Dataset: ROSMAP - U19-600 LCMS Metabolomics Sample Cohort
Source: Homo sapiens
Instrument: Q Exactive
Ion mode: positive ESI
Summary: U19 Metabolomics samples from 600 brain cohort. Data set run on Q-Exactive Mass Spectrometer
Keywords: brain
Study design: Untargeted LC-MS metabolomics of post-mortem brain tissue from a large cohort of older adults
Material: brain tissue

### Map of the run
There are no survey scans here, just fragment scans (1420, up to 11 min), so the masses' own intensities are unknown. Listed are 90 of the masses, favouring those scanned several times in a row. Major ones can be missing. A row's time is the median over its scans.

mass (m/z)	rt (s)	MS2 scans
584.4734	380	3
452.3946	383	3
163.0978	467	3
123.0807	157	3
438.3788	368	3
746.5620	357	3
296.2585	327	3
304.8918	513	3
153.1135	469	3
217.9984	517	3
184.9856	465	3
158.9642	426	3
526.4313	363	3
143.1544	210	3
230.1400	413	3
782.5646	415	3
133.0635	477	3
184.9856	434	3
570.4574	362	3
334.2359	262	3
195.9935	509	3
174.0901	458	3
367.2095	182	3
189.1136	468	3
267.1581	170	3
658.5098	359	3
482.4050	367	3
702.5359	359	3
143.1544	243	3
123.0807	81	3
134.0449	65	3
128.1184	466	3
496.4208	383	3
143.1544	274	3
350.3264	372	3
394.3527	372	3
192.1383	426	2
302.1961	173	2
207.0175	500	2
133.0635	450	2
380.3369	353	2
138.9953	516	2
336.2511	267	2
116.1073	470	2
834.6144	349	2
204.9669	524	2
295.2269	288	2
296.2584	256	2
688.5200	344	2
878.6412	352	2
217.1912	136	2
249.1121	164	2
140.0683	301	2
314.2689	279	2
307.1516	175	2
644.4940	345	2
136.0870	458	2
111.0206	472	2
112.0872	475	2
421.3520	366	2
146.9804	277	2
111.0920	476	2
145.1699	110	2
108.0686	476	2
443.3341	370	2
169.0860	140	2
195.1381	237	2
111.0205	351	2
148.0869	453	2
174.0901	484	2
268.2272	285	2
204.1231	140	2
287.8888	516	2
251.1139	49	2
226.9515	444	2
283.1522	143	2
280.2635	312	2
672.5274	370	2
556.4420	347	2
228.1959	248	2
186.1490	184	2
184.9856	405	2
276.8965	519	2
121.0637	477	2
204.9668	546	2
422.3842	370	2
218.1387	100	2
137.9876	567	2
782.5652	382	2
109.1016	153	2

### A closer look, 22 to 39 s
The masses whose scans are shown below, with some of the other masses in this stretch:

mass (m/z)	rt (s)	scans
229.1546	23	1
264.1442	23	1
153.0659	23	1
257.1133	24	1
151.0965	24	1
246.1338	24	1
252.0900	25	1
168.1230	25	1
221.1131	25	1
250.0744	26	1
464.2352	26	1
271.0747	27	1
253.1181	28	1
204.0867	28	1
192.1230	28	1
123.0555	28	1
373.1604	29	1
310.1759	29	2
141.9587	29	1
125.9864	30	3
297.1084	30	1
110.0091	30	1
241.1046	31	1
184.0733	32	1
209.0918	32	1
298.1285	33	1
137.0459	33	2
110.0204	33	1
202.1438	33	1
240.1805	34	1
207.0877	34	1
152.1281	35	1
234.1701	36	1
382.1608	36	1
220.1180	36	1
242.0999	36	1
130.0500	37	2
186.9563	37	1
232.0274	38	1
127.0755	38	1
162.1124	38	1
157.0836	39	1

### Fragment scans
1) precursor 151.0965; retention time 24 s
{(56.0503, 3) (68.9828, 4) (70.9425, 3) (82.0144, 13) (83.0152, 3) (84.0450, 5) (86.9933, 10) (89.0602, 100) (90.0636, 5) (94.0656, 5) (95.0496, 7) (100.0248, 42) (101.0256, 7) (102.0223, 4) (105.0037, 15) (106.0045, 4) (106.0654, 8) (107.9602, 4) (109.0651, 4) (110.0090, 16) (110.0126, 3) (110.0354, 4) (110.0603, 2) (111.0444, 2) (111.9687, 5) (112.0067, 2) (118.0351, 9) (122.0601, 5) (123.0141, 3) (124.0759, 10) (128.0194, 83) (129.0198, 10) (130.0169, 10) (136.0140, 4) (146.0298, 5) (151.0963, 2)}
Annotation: [M+H]+ of C6H14O4; best candidate, uncertain: Triethylene glycol, OCCOCCOCCO. Much of the strong signal is not assigned to this ion.

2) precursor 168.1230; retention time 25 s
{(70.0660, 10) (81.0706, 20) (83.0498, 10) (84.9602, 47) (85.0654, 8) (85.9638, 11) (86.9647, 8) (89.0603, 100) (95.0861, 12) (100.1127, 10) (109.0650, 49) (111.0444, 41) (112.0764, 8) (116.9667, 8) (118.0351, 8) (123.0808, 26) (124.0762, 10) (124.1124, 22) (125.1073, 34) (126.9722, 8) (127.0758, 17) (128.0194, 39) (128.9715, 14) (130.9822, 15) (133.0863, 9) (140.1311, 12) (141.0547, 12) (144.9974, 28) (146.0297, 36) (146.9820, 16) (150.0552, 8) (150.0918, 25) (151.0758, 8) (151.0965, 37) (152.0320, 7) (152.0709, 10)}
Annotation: Comes out with scan 1, and the two masses fit one molecule, C6H14O4, as [M+H]+ there and [M+NH4]+ here. The ion is then C6H18NO4+.

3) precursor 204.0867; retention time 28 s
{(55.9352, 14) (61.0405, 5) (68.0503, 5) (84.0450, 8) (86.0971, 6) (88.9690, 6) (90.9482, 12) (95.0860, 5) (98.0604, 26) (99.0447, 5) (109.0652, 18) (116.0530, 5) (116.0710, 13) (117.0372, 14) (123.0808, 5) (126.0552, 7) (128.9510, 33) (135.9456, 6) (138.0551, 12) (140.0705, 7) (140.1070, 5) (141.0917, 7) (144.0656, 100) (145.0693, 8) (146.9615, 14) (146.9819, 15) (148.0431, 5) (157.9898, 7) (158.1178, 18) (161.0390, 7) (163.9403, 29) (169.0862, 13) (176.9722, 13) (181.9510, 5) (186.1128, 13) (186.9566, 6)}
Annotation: Likely formula C8H13NO5 ([M+H]+, ion C8H14NO5+). Much of the strong signal is not assigned to this ion.

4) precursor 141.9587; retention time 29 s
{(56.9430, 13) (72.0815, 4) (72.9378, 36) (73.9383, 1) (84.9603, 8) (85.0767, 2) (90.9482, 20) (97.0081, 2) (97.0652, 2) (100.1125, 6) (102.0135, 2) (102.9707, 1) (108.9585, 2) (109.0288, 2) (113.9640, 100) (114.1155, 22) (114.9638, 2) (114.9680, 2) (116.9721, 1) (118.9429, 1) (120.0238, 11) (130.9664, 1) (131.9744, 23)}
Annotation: Reads as inorganic or metal-containing ion. (p = 0.80)

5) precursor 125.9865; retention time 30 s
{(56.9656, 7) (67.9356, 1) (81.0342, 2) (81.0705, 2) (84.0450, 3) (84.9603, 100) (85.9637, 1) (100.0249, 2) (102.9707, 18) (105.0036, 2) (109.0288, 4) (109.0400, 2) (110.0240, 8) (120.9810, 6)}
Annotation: Probably not a sample metabolite as such: calcium adduct ion, CaC3H4NO2+. (p = 0.65)

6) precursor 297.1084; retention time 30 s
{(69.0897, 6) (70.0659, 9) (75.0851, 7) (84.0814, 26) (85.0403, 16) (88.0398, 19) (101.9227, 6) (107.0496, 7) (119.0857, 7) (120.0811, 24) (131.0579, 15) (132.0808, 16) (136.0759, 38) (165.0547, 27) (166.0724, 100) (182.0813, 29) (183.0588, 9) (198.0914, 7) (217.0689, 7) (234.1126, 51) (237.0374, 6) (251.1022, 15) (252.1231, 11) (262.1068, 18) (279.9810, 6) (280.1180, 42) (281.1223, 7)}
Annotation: [M+H]+ of C13H16N2O6; a weak lead is Aspartyltyrosine, NC(CC(=O)O)C(=O)NC(Cc1ccc(O)cc1)C(=O)O or something close to it. (p = 0.56). Likely class: Carboxylic acids and derivatives.
Assigned peaks: m/z 182.0813 C9H12NO3+; m/z 166.0724 C5H12NO5+; m/z 165.0547 C9H9O3+; m/z 136.0759 C8H10NO+; m/z 132.0808 C9H10N+; m/z 120.0811 C8H10N+; m/z 119.0857 C9H11+; m/z 107.0496 C7H7O+; m/z 88.0398 C3H6NO2+; m/z 85.0403 C3H5N2O+; m/z 84.0814 C5H10N+; m/z 70.0659 C4H8N+

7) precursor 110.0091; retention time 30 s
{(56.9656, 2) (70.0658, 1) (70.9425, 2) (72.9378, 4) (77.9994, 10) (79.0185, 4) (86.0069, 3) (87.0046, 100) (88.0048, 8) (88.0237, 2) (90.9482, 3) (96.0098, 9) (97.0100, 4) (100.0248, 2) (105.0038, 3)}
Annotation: Probably not a sample metabolite as such: magnesium adduct ion, MgC3H4NO2+. (p = 0.94)

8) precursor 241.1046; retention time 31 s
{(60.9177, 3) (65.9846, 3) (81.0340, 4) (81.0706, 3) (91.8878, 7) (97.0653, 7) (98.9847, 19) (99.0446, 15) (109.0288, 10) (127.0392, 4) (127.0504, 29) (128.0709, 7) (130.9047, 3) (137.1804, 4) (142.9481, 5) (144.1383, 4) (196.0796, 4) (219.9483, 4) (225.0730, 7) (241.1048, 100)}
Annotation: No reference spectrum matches. No confident formula. Low-mass fragments fit 99.0446 C5H7O2+, 97.0653 C6H9O+.

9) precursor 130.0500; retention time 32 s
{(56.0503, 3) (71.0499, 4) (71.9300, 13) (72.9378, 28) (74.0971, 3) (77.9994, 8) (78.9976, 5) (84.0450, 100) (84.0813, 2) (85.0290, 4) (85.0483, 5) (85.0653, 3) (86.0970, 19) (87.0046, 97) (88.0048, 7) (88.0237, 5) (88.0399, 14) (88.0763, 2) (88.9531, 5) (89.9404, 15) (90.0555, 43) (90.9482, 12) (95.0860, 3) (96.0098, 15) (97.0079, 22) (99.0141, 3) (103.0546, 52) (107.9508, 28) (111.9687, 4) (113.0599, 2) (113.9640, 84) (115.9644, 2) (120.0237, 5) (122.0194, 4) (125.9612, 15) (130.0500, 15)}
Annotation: Best ion formula, uncertain: C5H8NO3+. Much of the strong signal is not assigned to this ion.

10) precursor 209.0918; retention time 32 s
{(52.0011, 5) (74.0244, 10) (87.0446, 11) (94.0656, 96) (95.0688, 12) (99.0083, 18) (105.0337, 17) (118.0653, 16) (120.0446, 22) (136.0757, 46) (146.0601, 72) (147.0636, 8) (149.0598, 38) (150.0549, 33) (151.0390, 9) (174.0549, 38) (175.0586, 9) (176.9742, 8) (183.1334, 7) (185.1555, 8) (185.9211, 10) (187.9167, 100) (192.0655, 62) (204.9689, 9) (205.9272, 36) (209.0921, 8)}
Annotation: [M+H]+ of C10H12N2O3: Kynurenine, Nc1ccccc1C(=O)CC(N)C(=O)O. (p = 0.99). Likely class: Organooxygen compounds.
Assigned peaks: m/z 209.0921 C10H13N2O3+ precursor; m/z 192.0655 C10H10NO3+; m/z 174.0549 C10H8NO2+; m/z 151.0390 C8H7O3+; m/z 150.0549 C8H8NO2+; m/z 149.0598 C9H9O2+; m/z 146.0601 C9H8NO+; m/z 136.0757 C8H10NO+ (*CC(=O)c1ccccc1N); m/z 120.0446 C7H6NO+ (*C(=O)c1ccccc1N); m/z 118.0653 C8H8N+; m/z 105.0337 C7H5O+ benzoyl; m/z 99.0083 C4H3O3+; m/z 94.0656 C6H8N+ (*c1ccccc1N); m/z 87.0446 C4H7O2+; m/z 74.0244 C2H4NO2+
Ranked candidates for C10H12N2O3 [M+H]+: Kynurenine, Nc1ccccc1C(=O)CC(N)C(=O)O, p=99%; something else, p=1%

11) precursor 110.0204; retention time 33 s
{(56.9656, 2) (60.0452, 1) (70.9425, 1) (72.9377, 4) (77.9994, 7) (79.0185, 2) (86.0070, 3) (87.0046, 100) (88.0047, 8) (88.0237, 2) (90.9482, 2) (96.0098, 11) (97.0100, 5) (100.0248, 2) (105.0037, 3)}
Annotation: Reads as inorganic or metal-containing ion. A better scan would help confirm this. (p = 0.89)

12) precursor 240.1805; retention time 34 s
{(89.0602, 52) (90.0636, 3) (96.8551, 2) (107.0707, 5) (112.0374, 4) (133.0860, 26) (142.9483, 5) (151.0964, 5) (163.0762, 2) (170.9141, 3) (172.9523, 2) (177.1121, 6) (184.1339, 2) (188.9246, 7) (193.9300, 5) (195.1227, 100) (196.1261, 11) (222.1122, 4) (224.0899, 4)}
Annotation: Likely 3,6,9,12-Tetraoxatetradecan-1-ol, CCOCCOCCOCCOCCO (C10H22O5, [M+NH4]+). (p = 0.72). Likely class: Organooxygen compounds.
Assigned peaks: m/z 195.1227 C8H19O5+; m/z 177.1121 C8H17O4+; m/z 151.0964 C6H15O4+ (*OCCOCCOCCO); m/z 107.0707 C4H11O3+ (*OCCOCCO); m/z 89.0602 C4H9O2+
Ranked candidates for C10H22O5 [M+NH4]+: 3,6,9,12-Tetraoxatetradecan-1-ol, CCOCCOCCOCCOCCO, p=72%; something else, p=28%

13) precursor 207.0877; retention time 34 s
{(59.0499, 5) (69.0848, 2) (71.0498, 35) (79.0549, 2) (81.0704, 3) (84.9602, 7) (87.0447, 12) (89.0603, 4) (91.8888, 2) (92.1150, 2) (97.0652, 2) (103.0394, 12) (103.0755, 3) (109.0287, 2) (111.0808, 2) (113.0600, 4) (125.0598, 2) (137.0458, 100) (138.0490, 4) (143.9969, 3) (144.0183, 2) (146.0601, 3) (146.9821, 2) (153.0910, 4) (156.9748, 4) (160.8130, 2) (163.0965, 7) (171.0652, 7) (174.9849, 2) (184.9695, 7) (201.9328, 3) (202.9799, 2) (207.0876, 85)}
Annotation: Likely formula C9H10N4O2 ([M+H]+, ion C9H11N4O2+). (p = 0.82).
Assigned peaks: m/z 207.0876 C9H11N4O2+ precursor; m/z 137.0458 C5H5N4O+; m/z 113.0600 C6H9O2+; m/z 87.0447 C4H7O2+; m/z 71.0498 C4H7O+; m/z 59.0499 C3H7O+
Ranked candidates for C9H10N4O2 [M+H]+: CC(=O)CCn1cnc2c(=O)[nH]cnc21 (in silico), p=9%; CC(=O)CCn1cnc2nc[nH]c(=O)c21 (in silico), p=5%; 9-(oxolan-2-yl)-1H-purin-6-one, O=c1[nH]cnc2c1ncn2C1CCCO1, p=4%; 9-[(Z)-4-hydroxybut-2-enyl]-1H-purin-6-one, O=c1[nH]cnc2c1ncn2CC=CCO, p=3%; something else, p=79%

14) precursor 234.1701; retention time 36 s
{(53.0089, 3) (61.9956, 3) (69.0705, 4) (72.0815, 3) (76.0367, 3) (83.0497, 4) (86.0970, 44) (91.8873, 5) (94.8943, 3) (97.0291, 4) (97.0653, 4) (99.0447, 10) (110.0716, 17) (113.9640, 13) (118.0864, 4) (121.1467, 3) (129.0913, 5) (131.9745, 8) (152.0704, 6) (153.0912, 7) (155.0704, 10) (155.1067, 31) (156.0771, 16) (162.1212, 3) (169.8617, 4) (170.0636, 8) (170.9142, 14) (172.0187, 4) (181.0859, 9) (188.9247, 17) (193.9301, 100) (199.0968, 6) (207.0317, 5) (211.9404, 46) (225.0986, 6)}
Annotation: Best ion formula, uncertain: C11H24NO4+. A better scan would help confirm this. Much of the strong signal is not assigned to this ion.

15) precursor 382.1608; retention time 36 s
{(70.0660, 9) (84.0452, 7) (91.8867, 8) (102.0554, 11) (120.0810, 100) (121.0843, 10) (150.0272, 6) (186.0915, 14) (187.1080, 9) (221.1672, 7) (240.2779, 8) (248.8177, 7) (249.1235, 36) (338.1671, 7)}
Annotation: [M+H]+ of C17H23N3O7; a weak lead is Phe-Glu-Ser, NC(Cc1ccccc1)C(=O)NC(CCC(=O)O)C(=O)NC(CO)C(=O)O or something close to it. (p = 0.70). Likely class: Polypeptides.
Assigned peaks: m/z 249.1235 C13H17N2O3+; m/z 187.1080 C8H15N2O3+; m/z 186.0915 C12H12NO+; m/z 120.0810 C8H10N+; m/z 102.0554 C4H8NO2+; m/z 84.0452 C4H6NO+; m/z 70.0660 C4H8N+

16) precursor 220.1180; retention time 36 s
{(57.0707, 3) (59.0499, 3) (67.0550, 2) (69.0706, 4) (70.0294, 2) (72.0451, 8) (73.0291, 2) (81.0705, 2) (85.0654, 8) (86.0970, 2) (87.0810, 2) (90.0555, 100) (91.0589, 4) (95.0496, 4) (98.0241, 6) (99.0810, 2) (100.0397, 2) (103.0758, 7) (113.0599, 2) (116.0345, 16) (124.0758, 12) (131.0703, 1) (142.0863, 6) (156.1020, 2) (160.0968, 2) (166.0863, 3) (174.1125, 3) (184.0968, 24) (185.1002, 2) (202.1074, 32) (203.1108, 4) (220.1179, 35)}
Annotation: [M+H]+, C9H17NO5, CC(C)(CO)C(O)C(=O)NCCC(=O)O, pantothenic acid [level 2]. (Organooxygen compounds).
Assigned peaks: m/z 220.1179 C9H18NO5+ precursor; m/z 202.1074 C9H16NO4+; m/z 184.0968 C9H14NO3+; m/z 174.1125 C8H16NO3+; m/z 166.0863 C9H12NO2+; m/z 160.0968 C7H14NO3+ (*CNC(=O)C(O)C(C)(C)CO); m/z 156.1020 C8H14NO2+; m/z 142.0863 C7H12NO2+; m/z 131.0703 C6H11O3+ (*C(=O)C(O)C(C)(C)CO); m/z 124.0758 C7H10NO+; m/z 116.0345 C4H6NO3+ (*C(=O)NCCC(=O)O); m/z 113.0599 C6H9O2+; m/z 103.0758 C5H11O2+ (*C(O)C(C)(C)CO); m/z 100.0397 C4H6NO2+; m/z 98.0241 C4H4NO2+; m/z 95.0496 C6H7O+; m/z 90.0555 C3H8NO2+; m/z 87.0810 C5H11O+; m/z 86.0970 C5H12N+; m/z 85.0654 C5H9O+; m/z 73.0291 C3H5O2+; m/z 72.0451 C3H6NO+; m/z 70.0294 C3H4NO+; m/z 69.0706 C5H9+; m/z 67.0550 C5H7+; m/z 59.0499 C3H7O+; m/z 57.0707 C4H9+

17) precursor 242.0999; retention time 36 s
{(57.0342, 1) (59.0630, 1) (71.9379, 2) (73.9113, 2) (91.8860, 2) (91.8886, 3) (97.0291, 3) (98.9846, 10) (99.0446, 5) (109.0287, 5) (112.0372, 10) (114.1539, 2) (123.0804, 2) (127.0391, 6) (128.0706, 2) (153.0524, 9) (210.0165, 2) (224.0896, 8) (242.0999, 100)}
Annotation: Comes out with scan 16, and the two masses fit one molecule, C9H17NO5, as [M+H]+ there and [M+Na]+ here. Likely pantothenic acid, CC(C)(CO)C(O)C(=O)NCCC(=O)O (C9H17NO5, [M+Na]+). (p = 0.77).
Assigned peaks: m/z 242.0999 C9H17NNaO5+ precursor; m/z 224.0896 C9H15NNaO4+; m/z 153.0524 C6H10NaO3+; m/z 128.0706 C6H10NO2+; m/z 127.0391 C6H7O3+; m/z 123.0804 C8H11O+; m/z 112.0372 C3H7NNaO2+; m/z 109.0287 C6H5O2+; m/z 99.0446 C5H7O2+; m/z 97.0291 C5H5O2+; m/z 57.0342 C3H5O+
Ranked candidates for C9H17NO5 [M+Na]+: pantothenic acid, CC(C)(CO)C(O)C(=O)NCCC(=O)O, p=77%; something else, p=23%

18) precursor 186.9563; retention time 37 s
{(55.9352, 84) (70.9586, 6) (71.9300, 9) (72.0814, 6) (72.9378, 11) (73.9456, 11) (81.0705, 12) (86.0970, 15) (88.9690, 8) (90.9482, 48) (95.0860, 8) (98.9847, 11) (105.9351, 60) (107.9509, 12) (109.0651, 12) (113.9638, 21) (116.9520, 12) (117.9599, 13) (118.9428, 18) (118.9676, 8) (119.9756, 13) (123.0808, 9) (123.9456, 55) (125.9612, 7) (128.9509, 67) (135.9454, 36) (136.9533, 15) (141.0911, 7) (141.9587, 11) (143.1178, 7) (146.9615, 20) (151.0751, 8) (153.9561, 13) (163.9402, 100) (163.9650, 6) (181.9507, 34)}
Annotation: Reads as inorganic or metal-containing ion. (p = 0.80)

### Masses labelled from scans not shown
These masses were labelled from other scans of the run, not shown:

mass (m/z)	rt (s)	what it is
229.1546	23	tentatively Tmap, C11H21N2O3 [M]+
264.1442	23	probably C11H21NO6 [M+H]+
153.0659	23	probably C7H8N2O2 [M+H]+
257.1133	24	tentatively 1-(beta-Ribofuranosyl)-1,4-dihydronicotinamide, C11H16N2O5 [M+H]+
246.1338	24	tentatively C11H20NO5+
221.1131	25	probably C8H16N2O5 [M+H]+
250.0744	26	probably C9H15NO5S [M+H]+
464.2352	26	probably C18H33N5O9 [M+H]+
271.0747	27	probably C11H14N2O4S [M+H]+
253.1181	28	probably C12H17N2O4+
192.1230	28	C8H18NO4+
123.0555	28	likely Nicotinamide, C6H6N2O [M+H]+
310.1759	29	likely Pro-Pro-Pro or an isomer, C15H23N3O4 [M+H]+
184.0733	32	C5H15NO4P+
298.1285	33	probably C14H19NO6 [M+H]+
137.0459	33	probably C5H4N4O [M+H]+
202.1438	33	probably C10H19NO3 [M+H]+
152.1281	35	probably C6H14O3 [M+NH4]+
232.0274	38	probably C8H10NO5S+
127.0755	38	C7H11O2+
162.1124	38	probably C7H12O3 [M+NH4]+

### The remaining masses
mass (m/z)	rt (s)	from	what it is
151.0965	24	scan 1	tentatively Triethylene glycol, C6H14O4 [M+H]+ (the spectrum may be mixed), usually a lab contaminant
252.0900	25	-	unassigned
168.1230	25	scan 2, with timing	probably [M+NH4]+ of the molecule that gives 151.0965 (tentatively Triethylene glycol), usually a lab contaminant
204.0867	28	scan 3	probably C8H13NO5 [M+H]+ (the spectrum may be mixed)
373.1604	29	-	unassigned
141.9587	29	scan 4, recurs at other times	probably an inorganic or metal-containing ion (perhaps background, or a peak's tail)
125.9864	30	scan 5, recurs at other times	probably a calcium adduct ion (perhaps background, or a peak's tail)
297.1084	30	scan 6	tentatively Aspartyltyrosine or an isomer, C13H16N2O6 [M+H]+
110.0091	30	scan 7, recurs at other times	probably a magnesium adduct ion (perhaps background, or a peak's tail)
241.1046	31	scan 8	unassigned
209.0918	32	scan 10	Kynurenine, C10H12N2O3 [M+H]+
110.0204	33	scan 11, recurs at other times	probably an inorganic or metal-containing ion (perhaps background, or a peak's tail)
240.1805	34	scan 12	likely 3,6,9,12-Tetraoxatetradecan-1-ol, C10H22O5 [M+NH4]+, usually a lab contaminant
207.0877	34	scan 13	probably C9H10N4O2 [M+H]+
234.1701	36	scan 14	tentatively C11H24NO4+ (the spectrum may be mixed)
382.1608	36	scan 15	tentatively Phe-Glu-Ser or an isomer, C17H23N3O7 [M+H]+
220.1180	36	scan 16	putatively pantothenic acid, C9H17NO5 [M+H]+
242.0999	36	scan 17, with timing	probably [M+Na]+ of the molecule that gives 220.1180 (putatively pantothenic acid)
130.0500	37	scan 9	tentatively C5H8NO3+ (the spectrum may be mixed)
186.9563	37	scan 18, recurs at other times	probably an inorganic or metal-containing ion (perhaps background, or a peak's tail)
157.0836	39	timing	probably [M+Na]+ of the molecule that gives 152.1281 (C6H14O3)

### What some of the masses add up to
- At 24 s, 2 masses probably come from one molecule, tentatively Triethylene glycol (C6H14O4), usually a lab contaminant: 151.0965 [M+H]+ and 168.1230 [M+NH4]+.
- At 35 s, 2 masses probably come from one molecule, C6H14O3: 152.1281 [M+NH4]+ and 157.0836 [M+Na]+.
- At 36 s, 2 masses probably come from one molecule, putatively pantothenic acid (C9H17NO5): 220.1180 [M+H]+ and 242.0999 [M+Na]+.